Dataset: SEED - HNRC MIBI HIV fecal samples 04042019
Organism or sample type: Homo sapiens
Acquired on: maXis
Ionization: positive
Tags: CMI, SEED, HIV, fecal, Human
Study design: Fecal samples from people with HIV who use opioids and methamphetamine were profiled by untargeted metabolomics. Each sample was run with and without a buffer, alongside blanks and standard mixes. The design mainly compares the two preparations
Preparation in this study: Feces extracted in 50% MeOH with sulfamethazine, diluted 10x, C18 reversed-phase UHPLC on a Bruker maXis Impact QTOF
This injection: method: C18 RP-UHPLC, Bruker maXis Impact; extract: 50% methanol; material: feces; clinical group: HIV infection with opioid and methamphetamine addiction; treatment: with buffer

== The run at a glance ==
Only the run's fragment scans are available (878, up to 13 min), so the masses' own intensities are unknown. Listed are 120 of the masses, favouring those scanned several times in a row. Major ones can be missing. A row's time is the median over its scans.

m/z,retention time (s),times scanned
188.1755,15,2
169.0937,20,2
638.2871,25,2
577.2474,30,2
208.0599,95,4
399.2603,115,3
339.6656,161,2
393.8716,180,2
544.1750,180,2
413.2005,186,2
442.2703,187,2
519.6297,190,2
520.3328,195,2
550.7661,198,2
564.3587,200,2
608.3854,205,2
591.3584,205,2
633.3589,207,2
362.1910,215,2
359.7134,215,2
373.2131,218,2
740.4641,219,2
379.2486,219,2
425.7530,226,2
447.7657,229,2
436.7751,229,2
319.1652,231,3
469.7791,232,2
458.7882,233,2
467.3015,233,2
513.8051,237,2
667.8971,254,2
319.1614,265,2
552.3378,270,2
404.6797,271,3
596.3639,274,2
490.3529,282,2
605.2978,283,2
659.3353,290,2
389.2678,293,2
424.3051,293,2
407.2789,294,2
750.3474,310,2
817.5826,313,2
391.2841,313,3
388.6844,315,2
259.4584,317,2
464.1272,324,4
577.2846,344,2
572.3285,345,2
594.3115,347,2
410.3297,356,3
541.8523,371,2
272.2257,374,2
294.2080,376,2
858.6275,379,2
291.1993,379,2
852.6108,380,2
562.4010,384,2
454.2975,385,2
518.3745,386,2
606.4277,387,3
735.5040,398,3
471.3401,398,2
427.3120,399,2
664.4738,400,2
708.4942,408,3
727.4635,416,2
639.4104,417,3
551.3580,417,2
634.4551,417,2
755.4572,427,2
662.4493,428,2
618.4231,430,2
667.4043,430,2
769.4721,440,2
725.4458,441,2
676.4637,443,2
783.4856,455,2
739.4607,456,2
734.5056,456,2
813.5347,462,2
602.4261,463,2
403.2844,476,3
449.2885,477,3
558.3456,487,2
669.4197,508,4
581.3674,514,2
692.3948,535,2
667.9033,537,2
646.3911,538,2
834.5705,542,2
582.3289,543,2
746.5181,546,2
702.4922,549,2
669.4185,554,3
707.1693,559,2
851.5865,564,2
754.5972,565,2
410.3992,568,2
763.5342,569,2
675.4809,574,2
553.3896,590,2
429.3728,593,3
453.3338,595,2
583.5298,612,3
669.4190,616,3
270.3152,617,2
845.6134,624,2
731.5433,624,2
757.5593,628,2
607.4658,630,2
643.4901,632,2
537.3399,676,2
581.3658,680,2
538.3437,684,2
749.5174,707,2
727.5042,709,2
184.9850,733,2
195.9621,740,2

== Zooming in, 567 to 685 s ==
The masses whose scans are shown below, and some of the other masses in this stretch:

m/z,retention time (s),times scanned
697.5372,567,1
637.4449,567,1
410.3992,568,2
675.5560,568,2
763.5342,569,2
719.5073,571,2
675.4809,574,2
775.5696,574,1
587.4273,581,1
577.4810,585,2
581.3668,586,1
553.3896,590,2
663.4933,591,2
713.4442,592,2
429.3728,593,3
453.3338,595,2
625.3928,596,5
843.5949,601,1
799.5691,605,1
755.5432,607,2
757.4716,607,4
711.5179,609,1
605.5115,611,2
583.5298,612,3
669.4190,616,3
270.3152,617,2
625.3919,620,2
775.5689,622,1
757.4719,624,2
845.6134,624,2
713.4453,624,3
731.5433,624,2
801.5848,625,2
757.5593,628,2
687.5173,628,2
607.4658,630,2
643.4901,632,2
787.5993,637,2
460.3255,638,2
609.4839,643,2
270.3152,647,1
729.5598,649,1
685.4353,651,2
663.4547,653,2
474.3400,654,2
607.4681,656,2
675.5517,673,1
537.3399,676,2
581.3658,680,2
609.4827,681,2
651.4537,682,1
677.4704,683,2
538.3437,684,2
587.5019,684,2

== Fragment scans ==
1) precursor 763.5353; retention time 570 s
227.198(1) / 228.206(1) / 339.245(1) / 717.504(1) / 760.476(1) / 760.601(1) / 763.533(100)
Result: The ion is C42H76NaO10+. This ion alone may not settle the call.

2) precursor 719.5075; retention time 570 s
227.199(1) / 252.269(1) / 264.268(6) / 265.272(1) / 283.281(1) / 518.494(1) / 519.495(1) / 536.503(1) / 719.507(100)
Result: The ion is C40H72NaO9+. This ion alone may not settle the call.

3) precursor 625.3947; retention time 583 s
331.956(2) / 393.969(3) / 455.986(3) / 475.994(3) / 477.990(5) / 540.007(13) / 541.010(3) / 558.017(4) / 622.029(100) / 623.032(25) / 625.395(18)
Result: Best ion formula, uncertain: C32H58NaO10+. This ion alone may not settle the call. Much of the strong signal is not assigned to this ion.

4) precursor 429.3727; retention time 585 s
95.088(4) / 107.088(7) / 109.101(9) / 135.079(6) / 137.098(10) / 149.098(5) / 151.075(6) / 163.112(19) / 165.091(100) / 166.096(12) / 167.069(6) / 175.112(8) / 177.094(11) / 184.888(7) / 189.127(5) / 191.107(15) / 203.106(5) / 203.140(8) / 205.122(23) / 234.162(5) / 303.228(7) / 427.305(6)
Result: The ion is C29H49O2+. Class: Prenol lipids. This scan alone may not settle the call.
Peak assignments:
205.122 C13H17O2+
203.106 C13H15O2+
191.107 C12H15O2+
189.127 C13H17O+
175.112 C12H15O+
165.091 C10H13O2+
163.112 C11H15O+
151.075 C9H11O2+
135.079 C9H11O+
109.101 C8H13+

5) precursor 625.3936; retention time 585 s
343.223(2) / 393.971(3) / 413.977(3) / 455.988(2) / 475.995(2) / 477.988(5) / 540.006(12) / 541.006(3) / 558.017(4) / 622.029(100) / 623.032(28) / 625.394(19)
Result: Best ion formula, uncertain: C32H58NaO10+. This ion alone may not settle the call. Much of the strong signal is not assigned to this ion.

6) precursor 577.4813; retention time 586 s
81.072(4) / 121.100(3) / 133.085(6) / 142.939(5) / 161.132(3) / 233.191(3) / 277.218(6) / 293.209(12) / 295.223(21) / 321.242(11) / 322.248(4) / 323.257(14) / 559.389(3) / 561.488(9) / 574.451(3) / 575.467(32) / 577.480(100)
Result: Best ion formula, uncertain: C34H66NaO5+.
Peak assignments:
577.480 precursor
321.242 C18H34NaO3+
295.223 C16H32NaO3+
233.191 C16H25O+
161.132 C12H17+
121.100 C9H13+

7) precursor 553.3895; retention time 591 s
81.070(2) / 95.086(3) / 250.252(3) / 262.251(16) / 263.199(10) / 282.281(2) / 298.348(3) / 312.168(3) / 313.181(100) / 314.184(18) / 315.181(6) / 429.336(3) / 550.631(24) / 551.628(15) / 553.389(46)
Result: Best ion formula, uncertain: C30H58NaO5S+.
Ranked candidates for C30H58O5S [M+Na]+:
37% Didodecyl 3,3'-sulphinylbispropionate, CCCCCCCCCCCCOC(=O)CC[S+]([O-])CCC(=O)OCCCCCCCCCCCC
63% other

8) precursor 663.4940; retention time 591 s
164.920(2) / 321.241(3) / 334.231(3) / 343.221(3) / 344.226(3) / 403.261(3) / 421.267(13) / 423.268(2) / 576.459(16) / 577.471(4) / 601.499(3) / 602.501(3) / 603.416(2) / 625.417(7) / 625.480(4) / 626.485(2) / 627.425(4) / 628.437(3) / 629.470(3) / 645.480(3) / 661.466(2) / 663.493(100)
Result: [M+Na]+ of C36H68N2O7; a weak lead is Topostin D (D640), CCCCCCCCCCCCCC(CC(=O)NCC(=O)NC(CO)C(=O)O)OC(=O)CCCCCCCCCCCC(C)C or something close to it. This scan alone may not settle the call.
Peak assignments:
663.493 precursor
645.480 C36H66N2NaO6+ (H2O lost)
423.268 C22H40NaO6+
421.267 C21H38N2NaO5+
334.231 C24H30O+•

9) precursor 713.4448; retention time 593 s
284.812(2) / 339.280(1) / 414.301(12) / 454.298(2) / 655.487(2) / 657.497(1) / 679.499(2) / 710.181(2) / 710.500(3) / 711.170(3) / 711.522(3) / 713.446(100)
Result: Best ion formula, uncertain: C36H66NaO12+. This ion alone may not settle the call.

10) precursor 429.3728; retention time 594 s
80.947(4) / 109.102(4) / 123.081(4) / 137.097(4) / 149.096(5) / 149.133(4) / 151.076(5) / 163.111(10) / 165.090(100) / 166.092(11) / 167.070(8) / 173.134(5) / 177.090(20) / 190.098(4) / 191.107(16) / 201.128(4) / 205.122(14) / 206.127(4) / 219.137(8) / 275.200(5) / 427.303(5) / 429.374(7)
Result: Best ion formula, uncertain: C29H49O2+.
Peak assignments:
429.374 precursor
275.200 C18H27O2+ (C11H22 lost)
219.137 C14H19O2+
205.122 C13H17O2+
191.107 C12H15O2+
177.090 C11H13O2+
165.090 C10H13O2+
163.111 C11H15O+
151.076 C9H11O2+
149.096 C10H13O+
123.081 C8H11O+
109.102 C8H13+

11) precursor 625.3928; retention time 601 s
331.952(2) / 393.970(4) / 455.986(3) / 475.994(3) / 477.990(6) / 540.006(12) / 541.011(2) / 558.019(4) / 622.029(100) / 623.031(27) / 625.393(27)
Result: The ion is C32H58NaO10+. This ion alone may not settle the call. Much of the strong signal is not assigned to this ion.

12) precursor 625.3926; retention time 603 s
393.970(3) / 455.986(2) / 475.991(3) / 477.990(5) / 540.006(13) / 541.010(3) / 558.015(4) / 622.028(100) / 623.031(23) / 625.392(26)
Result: The ion is C32H58NaO10+. This ion alone may not settle the call. Much of the strong signal is not assigned to this ion.

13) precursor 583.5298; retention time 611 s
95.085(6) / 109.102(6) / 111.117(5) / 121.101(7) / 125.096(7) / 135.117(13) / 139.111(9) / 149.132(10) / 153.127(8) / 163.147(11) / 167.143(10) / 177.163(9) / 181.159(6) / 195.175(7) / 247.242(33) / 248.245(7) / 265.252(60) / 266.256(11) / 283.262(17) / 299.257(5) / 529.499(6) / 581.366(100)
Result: The ion is C36H71O5+. Class: Fatty Acyls.
Peak assignments:
529.499 C36H65O2+ (3 H2O lost)
299.257 C18H35O3+
283.262 C18H35O2+
265.252 C18H33O+
247.242 C18H31+
195.175 C13H23O+
181.159 C12H21O+
177.163 C13H21+
167.143 C11H19O+
163.147 C12H19+
153.127 C10H17O+
149.132 C11H17+
139.111 C9H15O+
135.117 C10H15+
125.096 C8H13O+
121.101 C9H13+
111.117 C8H15+
109.102 C8H13+
95.085 C7H11+

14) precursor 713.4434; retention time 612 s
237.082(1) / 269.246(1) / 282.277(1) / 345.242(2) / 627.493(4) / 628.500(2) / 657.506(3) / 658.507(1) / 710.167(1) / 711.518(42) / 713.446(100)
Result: Best ion formula, uncertain: C36H66NaO12+. This ion alone may not settle the call.

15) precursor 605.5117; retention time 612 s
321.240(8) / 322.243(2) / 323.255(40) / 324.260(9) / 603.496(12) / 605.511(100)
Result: Ion C36H70NaO5+, likely [M+Na]+ of C36H70O5; structure open. This ion alone may not settle the call.

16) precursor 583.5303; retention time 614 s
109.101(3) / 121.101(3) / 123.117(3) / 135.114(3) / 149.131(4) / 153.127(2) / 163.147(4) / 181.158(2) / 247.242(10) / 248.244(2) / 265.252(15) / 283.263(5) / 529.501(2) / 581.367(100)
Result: Appears at about the same time as scan 15, and together they fit one molecule, C36H70O5, as [M+Na]+ there and [M+H]+ here. The ion is then C36H71O5+.

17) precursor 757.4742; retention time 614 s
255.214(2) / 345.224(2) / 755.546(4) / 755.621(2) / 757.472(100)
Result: Best ion formula, uncertain: C44H71KNaO6+. This ion alone may not settle the call.

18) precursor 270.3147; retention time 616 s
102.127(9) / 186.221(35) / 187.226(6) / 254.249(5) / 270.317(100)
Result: Best ion formula, uncertain: C18H40N+.
Peak assignments:
270.317 precursor
186.221 C12H28N+ (C6H12 lost)
102.127 C6H16N+ (C12H24 lost)

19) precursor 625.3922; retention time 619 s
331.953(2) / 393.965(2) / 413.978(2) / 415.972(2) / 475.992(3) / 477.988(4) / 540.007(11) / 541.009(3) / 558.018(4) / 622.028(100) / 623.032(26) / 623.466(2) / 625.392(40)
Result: Best ion formula, uncertain: C32H58NaO10+. This ion alone may not settle the call. Much of the strong signal is not assigned to this ion.

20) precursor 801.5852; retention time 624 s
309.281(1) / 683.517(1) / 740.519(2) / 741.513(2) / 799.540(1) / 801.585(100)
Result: Ion C46H82NaO9+, likely [M+Na]+ of C46H82O9; structure open. This ion alone may not settle the call.
Peak assignments:
801.585 precursor
683.517 C41H72NaO6+ (C5H10O3 lost)

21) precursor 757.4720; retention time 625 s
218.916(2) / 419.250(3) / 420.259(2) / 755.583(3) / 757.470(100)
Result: Best ion formula, uncertain: C38H70NaO13+. This ion alone may not settle the call.

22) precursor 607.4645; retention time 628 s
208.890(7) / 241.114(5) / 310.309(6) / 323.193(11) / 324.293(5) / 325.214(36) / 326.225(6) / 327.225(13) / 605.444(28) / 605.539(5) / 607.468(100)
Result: The ion is C38H64NaO4+. This scan alone may not settle the call.

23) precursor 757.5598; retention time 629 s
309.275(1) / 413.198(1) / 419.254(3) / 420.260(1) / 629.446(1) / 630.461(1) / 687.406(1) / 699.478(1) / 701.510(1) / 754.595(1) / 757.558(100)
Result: Best ion formula, uncertain: C44H78NaO8+. This ion alone may not settle the call.

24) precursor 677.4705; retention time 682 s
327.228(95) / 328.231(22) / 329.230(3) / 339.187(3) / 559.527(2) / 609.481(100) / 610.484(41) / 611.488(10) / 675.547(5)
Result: Formula candidates: C36H70O9P+, score 0.08. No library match.

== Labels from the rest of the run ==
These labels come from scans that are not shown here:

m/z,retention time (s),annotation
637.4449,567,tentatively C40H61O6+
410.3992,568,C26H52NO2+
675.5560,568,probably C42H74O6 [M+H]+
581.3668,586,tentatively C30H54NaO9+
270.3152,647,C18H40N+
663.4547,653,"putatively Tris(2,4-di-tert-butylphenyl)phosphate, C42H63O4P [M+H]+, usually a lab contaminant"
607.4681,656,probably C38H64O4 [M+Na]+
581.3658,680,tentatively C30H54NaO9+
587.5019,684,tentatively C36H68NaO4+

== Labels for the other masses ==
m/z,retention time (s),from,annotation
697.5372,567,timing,probably [M+Na]+ of the molecule that gives 675.5560 (C42H74O6)
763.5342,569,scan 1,probably C42H76NaO10+
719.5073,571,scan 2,probably C40H72NaO9+
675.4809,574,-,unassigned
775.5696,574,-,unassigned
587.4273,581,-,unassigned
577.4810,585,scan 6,tentatively C34H66NaO5+
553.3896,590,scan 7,tentatively C30H58NaO5S+
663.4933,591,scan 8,"tentatively Topostin D (D640) or an isomer, C36H68N2O7 [M+Na]+"
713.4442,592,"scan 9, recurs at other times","tentatively C36H66NaO12+ (perhaps background, or a peak's tail)"
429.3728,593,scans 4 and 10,probably C29H49O2+
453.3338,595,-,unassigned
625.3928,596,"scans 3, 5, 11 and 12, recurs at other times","tentatively C32H58NaO10+ (the spectrum may be mixed) (perhaps background, or a peak's tail)"
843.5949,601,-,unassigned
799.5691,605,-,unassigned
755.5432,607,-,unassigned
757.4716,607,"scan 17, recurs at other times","tentatively C44H71KNaO6+ (perhaps background, or a peak's tail)"
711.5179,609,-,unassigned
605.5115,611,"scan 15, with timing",probably [M+Na]+ of the molecule that gives 583.5298 (C36H70O5)
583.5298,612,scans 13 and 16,probably C36H70O5 [M+H]+ (the spectrum may be mixed)
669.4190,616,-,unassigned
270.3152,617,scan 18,tentatively C18H40N+
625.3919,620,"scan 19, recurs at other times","tentatively C32H58NaO10+ (the spectrum may be mixed) (perhaps background, or a peak's tail)"
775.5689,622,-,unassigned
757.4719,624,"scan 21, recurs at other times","tentatively C38H70NaO13+ (perhaps background, or a peak's tail)"
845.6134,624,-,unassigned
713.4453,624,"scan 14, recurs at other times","tentatively C36H66NaO12+ (perhaps background, or a peak's tail)"
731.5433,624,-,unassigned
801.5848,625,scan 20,probably C46H82O9 [M+Na]+
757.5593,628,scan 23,tentatively C44H78NaO8+
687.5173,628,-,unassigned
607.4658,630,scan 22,probably C38H64NaO4+
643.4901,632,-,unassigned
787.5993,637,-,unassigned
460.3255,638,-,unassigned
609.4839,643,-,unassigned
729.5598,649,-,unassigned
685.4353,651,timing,"probably [M+Na]+ of the molecule that gives 663.4547 (putatively Tris(2,4-di-tert-butylphenyl)phosphate), usually a lab contaminant"
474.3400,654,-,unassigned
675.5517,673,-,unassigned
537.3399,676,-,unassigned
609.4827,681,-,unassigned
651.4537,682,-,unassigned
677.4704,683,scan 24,unassigned
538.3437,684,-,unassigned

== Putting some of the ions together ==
- At 568 s, 2 masses probably come from one molecule, C42H74O6: 675.5560 [M+H]+ and 697.5372 [M+Na]+.
- At 612 s, 2 masses probably come from one molecule, C36H70O5: 583.5298 [M+H]+ and 605.5115 [M+Na]+.
- At 653 s, 2 masses probably come from one molecule, putatively Tris(2,4-di-tert-butylphenyl)phosphate (C42H63O4P), usually a lab contaminant: 663.4547 [M+H]+ and 685.4353 [M+Na]+.